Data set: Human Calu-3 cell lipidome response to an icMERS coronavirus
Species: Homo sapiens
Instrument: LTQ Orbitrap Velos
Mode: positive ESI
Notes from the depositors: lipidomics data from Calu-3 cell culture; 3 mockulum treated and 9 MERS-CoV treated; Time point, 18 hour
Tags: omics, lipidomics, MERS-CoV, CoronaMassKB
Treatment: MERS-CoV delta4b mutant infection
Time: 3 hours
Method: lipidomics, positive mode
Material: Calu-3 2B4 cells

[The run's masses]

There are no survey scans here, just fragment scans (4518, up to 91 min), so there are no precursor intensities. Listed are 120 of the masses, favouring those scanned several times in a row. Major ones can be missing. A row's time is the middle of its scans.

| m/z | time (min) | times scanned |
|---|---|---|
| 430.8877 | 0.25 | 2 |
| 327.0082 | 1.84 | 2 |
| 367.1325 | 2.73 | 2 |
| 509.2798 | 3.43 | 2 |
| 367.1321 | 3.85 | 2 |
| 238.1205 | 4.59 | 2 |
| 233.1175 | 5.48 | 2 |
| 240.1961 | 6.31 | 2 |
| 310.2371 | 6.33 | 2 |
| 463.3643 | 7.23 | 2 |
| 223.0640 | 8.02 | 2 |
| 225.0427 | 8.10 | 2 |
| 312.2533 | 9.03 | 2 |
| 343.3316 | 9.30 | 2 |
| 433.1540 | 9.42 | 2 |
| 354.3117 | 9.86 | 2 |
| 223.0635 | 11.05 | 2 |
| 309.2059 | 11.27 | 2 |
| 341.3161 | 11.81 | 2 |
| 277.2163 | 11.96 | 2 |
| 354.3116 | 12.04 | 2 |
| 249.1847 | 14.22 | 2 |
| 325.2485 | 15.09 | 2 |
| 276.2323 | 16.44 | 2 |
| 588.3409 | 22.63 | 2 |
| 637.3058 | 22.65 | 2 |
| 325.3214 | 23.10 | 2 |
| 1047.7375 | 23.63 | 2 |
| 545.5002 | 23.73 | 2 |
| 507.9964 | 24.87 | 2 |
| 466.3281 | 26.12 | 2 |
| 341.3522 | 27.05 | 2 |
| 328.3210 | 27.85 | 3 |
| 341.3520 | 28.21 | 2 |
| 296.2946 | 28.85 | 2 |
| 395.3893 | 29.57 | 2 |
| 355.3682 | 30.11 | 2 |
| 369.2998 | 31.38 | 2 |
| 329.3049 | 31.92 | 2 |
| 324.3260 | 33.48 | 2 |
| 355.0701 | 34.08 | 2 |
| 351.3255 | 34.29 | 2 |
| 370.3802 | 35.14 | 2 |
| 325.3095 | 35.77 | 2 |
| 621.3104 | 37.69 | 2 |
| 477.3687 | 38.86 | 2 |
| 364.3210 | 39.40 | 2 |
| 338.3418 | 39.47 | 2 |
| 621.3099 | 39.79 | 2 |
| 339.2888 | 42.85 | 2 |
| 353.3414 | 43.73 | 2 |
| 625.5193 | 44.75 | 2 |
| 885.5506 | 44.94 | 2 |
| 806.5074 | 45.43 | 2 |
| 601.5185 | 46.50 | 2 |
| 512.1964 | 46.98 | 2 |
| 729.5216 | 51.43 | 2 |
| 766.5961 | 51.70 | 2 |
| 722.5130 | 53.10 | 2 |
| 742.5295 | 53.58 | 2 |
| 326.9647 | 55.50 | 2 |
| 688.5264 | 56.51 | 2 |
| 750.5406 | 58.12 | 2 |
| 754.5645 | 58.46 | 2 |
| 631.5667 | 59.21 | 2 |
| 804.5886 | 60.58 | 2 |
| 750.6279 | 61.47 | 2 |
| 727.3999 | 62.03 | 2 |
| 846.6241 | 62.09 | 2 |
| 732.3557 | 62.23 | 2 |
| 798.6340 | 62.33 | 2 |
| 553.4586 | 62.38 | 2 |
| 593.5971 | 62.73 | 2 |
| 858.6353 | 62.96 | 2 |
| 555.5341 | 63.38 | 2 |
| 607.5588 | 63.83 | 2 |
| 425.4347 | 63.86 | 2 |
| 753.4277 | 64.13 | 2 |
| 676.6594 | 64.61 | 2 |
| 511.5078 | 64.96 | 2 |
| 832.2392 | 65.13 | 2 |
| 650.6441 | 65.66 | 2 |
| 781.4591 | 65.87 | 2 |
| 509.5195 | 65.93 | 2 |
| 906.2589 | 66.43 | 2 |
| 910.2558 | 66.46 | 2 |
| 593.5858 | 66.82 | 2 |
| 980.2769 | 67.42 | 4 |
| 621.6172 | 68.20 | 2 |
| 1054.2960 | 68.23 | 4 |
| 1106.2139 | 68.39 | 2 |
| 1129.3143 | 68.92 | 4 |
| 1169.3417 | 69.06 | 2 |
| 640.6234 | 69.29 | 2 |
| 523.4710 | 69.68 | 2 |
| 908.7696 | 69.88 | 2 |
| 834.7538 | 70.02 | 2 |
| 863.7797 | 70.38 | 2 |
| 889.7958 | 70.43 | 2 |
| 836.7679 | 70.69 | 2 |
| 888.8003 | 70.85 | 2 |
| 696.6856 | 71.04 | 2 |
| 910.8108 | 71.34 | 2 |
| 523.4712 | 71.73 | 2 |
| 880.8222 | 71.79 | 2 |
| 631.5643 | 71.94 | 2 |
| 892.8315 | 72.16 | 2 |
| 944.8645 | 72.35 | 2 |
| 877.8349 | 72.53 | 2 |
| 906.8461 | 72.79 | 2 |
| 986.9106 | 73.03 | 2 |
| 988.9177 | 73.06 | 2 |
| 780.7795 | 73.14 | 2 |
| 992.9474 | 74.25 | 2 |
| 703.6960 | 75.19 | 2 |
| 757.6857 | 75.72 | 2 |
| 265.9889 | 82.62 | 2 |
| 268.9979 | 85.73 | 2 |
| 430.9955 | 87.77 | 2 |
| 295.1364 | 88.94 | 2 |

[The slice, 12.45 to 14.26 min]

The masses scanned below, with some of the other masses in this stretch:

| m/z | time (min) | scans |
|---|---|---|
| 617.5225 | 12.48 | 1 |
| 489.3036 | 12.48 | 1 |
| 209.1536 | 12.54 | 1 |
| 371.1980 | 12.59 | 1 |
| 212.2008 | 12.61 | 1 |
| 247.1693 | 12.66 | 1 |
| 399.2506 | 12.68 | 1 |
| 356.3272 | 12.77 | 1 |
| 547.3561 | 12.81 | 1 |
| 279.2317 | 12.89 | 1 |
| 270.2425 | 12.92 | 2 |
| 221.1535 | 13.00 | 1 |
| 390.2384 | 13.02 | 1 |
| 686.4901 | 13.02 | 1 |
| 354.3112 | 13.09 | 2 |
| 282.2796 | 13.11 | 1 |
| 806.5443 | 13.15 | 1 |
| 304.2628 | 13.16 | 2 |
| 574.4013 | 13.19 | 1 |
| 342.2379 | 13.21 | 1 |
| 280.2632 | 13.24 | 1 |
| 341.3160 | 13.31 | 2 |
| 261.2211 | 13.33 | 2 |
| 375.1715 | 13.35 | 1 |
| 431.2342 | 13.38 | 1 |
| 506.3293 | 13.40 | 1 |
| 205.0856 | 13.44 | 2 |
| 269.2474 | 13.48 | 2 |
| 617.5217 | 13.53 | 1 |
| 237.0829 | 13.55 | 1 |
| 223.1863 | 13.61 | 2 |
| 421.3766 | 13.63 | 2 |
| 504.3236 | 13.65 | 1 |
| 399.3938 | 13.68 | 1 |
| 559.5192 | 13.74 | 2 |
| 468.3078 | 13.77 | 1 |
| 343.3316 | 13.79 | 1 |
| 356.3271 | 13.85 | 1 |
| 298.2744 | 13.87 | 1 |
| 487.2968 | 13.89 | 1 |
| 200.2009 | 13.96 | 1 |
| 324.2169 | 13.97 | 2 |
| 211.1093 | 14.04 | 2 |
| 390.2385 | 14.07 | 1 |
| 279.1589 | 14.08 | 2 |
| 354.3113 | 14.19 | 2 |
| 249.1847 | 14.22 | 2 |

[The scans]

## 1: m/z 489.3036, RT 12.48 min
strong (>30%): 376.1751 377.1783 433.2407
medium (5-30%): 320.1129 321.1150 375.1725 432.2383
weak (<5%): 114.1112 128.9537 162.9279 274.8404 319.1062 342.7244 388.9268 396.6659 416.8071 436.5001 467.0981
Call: Best ion formula, uncertain: C29H44O4P+. The selected precursor is its M+2 isotope peak.

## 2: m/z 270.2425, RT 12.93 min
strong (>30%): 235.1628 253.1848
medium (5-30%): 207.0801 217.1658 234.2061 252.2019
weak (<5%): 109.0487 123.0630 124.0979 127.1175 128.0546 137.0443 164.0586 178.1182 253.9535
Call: Composition C16H32NO2+; not identified further. This scan alone may not settle the call. Much of the strong signal is not assigned to this ion.

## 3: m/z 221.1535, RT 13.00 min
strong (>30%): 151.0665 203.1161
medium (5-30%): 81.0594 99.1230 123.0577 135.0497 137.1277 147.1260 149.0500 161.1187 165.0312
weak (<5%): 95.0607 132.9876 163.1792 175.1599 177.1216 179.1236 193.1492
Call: Composition C14H21O2+; not identified further. This scan alone may not settle the call.

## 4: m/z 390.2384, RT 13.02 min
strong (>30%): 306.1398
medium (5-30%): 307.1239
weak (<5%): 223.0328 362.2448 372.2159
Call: Composition C21H32N3O4+; not identified further. This scan alone may not settle the call. Much of the strong signal is not assigned to this ion.

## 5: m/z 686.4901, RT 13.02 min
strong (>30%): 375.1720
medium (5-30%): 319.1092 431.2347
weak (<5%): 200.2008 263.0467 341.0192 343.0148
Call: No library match. Formula candidates: C41H69NO5P+, score 0.38.

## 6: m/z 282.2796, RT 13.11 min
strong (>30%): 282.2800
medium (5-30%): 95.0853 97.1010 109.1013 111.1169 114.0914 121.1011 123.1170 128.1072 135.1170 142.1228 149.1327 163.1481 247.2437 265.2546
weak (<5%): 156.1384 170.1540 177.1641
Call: Composition C18H36NO+; not identified further. Confidence 0.97. Likely class: Fatty Acyls.
Peak assignments: 282.2800 C18H36NO+ precursor; 170.1540 C10H20NO+ (C8H16 lost); 156.1384 C9H18NO+ (C9H18 lost); 149.1327 C11H17+; 142.1228 C8H16NO+ (C10H20 lost); 135.1170 C10H15+; 128.1072 C7H14NO+ (C11H22 lost); 123.1170 C9H15+ (C9H21NO lost); 121.1011 C9H13+; 114.0914 C6H12NO+ (C12H24 lost); 111.1169 C8H15+ (C10H21NO lost); 109.1013 C8H13+ (C10H23NO lost); 97.1010 C7H13+ (C11H23NO lost); 95.0853 C7H11+ (C11H25NO lost)

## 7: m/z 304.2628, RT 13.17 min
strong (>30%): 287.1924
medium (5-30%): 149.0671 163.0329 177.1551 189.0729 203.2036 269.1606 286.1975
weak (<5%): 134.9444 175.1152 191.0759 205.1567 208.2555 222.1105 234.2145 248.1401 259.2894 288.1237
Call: Composition C20H34NO+; not identified further. This scan alone may not settle the call. Much of the strong signal is not assigned to this ion.

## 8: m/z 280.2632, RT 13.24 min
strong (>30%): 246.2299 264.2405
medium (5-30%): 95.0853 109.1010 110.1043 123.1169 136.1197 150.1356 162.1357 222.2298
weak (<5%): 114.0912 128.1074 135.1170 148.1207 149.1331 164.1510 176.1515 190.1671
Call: Composition C18H34NO+; not identified further. This scan alone may not settle the call. Much of the strong signal is not assigned to this ion.

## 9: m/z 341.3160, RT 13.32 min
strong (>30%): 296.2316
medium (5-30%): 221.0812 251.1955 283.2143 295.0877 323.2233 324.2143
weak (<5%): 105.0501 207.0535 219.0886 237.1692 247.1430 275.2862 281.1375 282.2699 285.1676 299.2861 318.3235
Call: Best ion formula, uncertain: C20H41N2O2+. This scan alone may not settle the call. Much of the strong signal is not assigned to this ion.

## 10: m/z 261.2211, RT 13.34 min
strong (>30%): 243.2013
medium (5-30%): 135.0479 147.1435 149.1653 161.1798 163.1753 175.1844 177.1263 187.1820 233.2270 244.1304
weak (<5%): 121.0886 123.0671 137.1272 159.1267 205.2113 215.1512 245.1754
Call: Composition C18H29O+; not identified further. This scan alone may not settle the call. Much of the strong signal is not assigned to this ion.

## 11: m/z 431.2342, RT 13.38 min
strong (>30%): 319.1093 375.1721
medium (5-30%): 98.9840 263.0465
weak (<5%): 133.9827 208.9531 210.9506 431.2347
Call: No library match. Formula candidates: C25H36O4P+, score 0.38. Precursor loses C4H8 to 375.1721.

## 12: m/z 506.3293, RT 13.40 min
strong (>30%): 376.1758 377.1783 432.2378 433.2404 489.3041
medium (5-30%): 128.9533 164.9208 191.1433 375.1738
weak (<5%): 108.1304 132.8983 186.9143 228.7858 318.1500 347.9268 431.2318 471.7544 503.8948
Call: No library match. Formula candidates: C29H48NO4S+, score 0.48; C32H45ClN3+, score 0.11. Precursor loses NH3 to 489.3041.

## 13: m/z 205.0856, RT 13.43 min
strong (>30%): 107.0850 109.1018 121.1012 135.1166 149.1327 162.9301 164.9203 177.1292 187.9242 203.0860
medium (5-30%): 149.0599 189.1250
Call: Composition C12H13O3+; not identified further. This scan alone may not settle the call.

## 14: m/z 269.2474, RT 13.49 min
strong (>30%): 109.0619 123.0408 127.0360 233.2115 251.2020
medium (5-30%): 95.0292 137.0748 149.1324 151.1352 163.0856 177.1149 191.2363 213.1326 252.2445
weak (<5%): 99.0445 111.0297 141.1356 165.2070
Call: Composition C17H33O2+; not identified further. This scan alone may not settle the call. Much of the strong signal is not assigned to this ion.

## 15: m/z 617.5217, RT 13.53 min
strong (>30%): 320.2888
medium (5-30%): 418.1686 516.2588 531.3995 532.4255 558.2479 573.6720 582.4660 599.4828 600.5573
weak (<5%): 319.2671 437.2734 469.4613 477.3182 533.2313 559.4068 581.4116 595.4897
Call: Best ion formula, uncertain: C36H70N2NaO4+. Another ion of the same compound would help confirm this. Much of the strong signal is not assigned to this ion.

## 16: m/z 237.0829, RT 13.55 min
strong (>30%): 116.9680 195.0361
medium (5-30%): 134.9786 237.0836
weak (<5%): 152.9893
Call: Reads as inorganic or metal-containing ion. Confidence 0.93.

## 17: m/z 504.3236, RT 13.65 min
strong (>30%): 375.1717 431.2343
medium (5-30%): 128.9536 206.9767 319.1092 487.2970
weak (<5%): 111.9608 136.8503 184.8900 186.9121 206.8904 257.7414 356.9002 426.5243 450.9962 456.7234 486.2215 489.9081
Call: Best ion formula, uncertain: C29H47NO4P+. Confidence 0.59.
Peak assignments: 487.2970 C29H44O4P+ (NH3 lost); 431.2343 C25H36O4P+ (C4H11N lost); 375.1717 C21H28O4P+ (C8H19N lost); 319.1092 C17H20O4P+ (C12H27N lost)
Structure candidates for C29H43O4P [M+NH4]+, most likely first: CC(C)(C)c1cc2c(c(C(C)(C)C)c1)OP(=O)(O)Oc1c(cc(C(C)(C)C)cc1C(C)(C)C)C2, p=0.47; other, p=0.53

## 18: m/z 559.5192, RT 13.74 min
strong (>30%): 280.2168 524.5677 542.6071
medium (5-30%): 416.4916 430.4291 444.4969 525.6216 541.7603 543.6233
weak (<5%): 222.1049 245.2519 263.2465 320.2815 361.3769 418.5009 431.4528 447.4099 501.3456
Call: Best ion formula, uncertain: C36H67N2O2+. This scan alone may not settle the call. Much of the strong signal is not assigned to this ion.

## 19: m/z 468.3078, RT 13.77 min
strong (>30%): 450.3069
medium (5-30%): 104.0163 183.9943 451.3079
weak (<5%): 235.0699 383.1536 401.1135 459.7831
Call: Best ion formula, uncertain: C22H47NO7P+. Much of the strong signal is not assigned to this ion.

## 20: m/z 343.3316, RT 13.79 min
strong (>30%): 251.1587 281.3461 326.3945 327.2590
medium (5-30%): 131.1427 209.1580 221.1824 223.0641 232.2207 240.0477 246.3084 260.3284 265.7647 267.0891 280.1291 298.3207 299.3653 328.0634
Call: Best ion formula, uncertain: C20H43N2O2+. Much of the strong signal is not assigned to this ion.

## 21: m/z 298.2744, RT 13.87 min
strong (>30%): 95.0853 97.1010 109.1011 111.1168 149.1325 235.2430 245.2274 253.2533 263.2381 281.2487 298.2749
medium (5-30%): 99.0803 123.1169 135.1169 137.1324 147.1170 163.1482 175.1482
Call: Composition C18H36NO2+; not identified further. Confidence 0.98.
Peak assignments: 298.2749 C18H36NO2+ precursor; 263.2381 C18H31O+ (H2O + NH3 lost); 253.2533 C17H33O+ (CH3NO lost); 245.2274 C18H29+ (2 H2O + NH3 lost); 235.2430 C17H31+ (CH5NO2 lost); 163.1482 C12H19+; 149.1325 C11H17+; 147.1170 C11H15+; 137.1324 C10H17+ (C8H19NO2 lost); 135.1169 C10H15+; 123.1169 C9H15+ (C9H21NO2 lost); 111.1168 C8H15+ (C10H21NO2 lost); 109.1011 C8H13+ (C10H23NO2 lost); 99.0803 C6H11O+ (C12H25NO lost); 97.1010 C7H13+; 95.0853 C7H11+

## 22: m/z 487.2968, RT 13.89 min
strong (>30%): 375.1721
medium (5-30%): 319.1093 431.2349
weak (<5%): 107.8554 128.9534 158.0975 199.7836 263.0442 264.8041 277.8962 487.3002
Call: [M+H]+ of C29H43O4P; best candidate, uncertain: CC(C)(C)c1cc2c(c(C(C)(C)C)c1)OP(=O)(O)Oc1c(cc(C(C)(C)C)cc1C(C)(C)C)C2. Confidence 0.53. Likely class: Organic phosphoric acids and derivatives.
Peak assignments: 487.3002 C29H44O4P+ precursor; 431.2349 C25H36O4P+ (C4H8 lost); 375.1721 C21H28O4P+ (C8H16 lost); 319.1093 C17H20O4P+ (C12H24 lost)
Structure candidates for C29H43O4P [M+H]+, most likely first: CC(C)(C)c1cc2c(c(C(C)(C)C)c1)OP(=O)(O)Oc1c(cc(C(C)(C)C)cc1C(C)(C)C)C2, p=0.53; CC(C)(C)c1ccc2c(C(C)(C)C)c1Cc1c(C(C)(C)C)ccc(c1C(C)(C)C)OP(=O)(O)O2, p=0.04; COP1(=O)Oc2c(cc(C(C)(C)C)cc2C(C)(C)C)-c2cc(C(C)(C)C)cc(C(C)(C)C)c2O1, p=0.04; CC(C)(C)c1cc2c(c(C(C)(C)C)c1)Cc1c(cc(C(C)(C)C)cc1C(C)(C)C)OP(=O)(O)O2, p=0.04; other, p=0.35

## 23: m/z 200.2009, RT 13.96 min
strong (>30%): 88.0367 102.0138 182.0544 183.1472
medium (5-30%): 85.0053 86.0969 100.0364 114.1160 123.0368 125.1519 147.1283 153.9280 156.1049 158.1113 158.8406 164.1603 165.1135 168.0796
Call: Best ion formula, uncertain: C12H26NO+.

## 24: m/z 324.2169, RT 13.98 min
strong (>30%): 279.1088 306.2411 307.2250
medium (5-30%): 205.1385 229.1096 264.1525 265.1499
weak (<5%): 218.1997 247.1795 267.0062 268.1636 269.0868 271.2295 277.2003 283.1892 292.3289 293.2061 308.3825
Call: Best ion formula, uncertain: C18H30NO4+. Much of the strong signal is not assigned to this ion.

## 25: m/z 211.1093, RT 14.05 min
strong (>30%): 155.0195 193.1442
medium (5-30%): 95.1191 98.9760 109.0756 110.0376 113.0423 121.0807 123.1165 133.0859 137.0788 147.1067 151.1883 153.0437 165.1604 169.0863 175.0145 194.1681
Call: Best ion formula, uncertain: C8H20O4P+. This scan alone may not settle the call. Much of the strong signal is not assigned to this ion.

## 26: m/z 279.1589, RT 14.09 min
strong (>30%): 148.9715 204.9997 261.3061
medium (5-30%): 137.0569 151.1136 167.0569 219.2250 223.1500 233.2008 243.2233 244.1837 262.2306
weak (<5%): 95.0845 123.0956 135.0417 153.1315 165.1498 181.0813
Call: Composition C16H23O4+; not identified further. This scan alone may not settle the call. Much of the strong signal is not assigned to this ion.

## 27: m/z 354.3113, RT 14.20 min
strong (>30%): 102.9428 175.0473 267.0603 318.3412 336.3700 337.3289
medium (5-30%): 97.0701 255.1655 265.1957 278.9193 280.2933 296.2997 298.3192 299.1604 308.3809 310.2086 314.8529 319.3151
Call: Reads as siloxane background ion. This scan alone may not settle the call. Confidence 0.93.

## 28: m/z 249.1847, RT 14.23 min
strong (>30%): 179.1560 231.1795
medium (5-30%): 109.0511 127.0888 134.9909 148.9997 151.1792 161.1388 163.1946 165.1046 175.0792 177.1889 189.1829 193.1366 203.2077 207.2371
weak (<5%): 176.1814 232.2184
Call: Best ion formula, uncertain: C16H25O2+. This scan alone may not settle the call. Much of the strong signal is not assigned to this ion.

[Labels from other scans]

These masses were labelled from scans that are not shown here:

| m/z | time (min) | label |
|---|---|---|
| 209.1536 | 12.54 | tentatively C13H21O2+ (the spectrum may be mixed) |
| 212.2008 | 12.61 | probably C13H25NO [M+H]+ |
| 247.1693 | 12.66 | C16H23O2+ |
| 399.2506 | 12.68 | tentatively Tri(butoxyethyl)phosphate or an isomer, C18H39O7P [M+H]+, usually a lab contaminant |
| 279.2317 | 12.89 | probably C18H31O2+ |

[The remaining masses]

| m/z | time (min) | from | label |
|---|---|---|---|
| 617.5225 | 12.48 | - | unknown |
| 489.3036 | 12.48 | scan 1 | perhaps an isotope peak of C29H44O4P+ |
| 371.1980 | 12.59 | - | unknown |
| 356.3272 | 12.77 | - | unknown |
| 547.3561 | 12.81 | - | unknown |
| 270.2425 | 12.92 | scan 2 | probably C16H32NO2+ (the spectrum may be mixed) |
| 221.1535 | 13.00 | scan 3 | probably C14H21O2+ |
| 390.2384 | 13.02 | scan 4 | probably C21H32N3O4+ (the spectrum may be mixed) |
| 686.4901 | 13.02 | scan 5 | unknown |
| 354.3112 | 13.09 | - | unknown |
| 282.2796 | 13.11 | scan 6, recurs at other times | C18H36NO+ (perhaps background, or a peak's tail) |
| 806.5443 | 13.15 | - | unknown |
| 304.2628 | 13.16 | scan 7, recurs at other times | probably C20H34NO+ (the spectrum may be mixed) (perhaps background, or a peak's tail) |
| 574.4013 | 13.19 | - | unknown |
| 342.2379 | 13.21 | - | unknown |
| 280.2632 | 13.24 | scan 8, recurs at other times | probably C18H34NO+ (the spectrum may be mixed) (perhaps background, or a peak's tail) |
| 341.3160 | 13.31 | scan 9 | tentatively C20H41N2O2+ (the spectrum may be mixed) |
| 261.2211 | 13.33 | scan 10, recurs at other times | probably C18H29O+ (the spectrum may be mixed) (perhaps background, or a peak's tail) |
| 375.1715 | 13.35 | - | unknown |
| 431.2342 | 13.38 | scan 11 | unknown |
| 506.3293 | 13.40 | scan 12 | unknown |
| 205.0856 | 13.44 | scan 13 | probably C12H13O3+ |
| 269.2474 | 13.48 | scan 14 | probably C17H33O2+ (the spectrum may be mixed) |
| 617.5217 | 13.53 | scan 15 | tentatively C36H70N2NaO4+ (the spectrum may be mixed) |
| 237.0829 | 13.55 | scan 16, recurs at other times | probably an inorganic or metal-containing ion (perhaps background, or a peak's tail) |
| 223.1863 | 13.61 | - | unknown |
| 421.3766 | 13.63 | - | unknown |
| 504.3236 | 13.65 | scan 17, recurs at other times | tentatively C29H47NO4P+ (perhaps background, or a peak's tail) |
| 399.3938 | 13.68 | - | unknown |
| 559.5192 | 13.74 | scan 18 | tentatively C36H67N2O2+ (the spectrum may be mixed) |
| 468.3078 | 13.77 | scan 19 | tentatively C22H47NO7P+ (the spectrum may be mixed) |
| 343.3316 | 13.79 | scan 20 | tentatively C20H43N2O2+ (the spectrum may be mixed) |
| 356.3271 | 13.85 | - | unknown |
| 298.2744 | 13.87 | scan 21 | C18H36NO2+ |
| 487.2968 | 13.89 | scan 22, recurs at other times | tentatively CC(C)(C)c1cc2c(c(C(C)(C)C)c1)OP(=O)(O)Oc1c(cc(C(C)(C)C)cc1C(C)(C)C)C2, C29H43O4P [M+H]+, usually a lab contaminant (perhaps background, or a peak's tail) |
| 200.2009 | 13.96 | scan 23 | tentatively C12H26NO+ |
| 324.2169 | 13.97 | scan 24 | tentatively C18H30NO4+ (the spectrum may be mixed) |
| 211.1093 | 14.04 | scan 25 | tentatively C8H20O4P+ (the spectrum may be mixed) |
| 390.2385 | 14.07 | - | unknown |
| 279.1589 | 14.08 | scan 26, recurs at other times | probably C16H23O4+ (the spectrum may be mixed) (perhaps background, or a peak's tail) |
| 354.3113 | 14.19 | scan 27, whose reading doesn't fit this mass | unknown |
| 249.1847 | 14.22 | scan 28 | tentatively C16H25O2+ (the spectrum may be mixed) |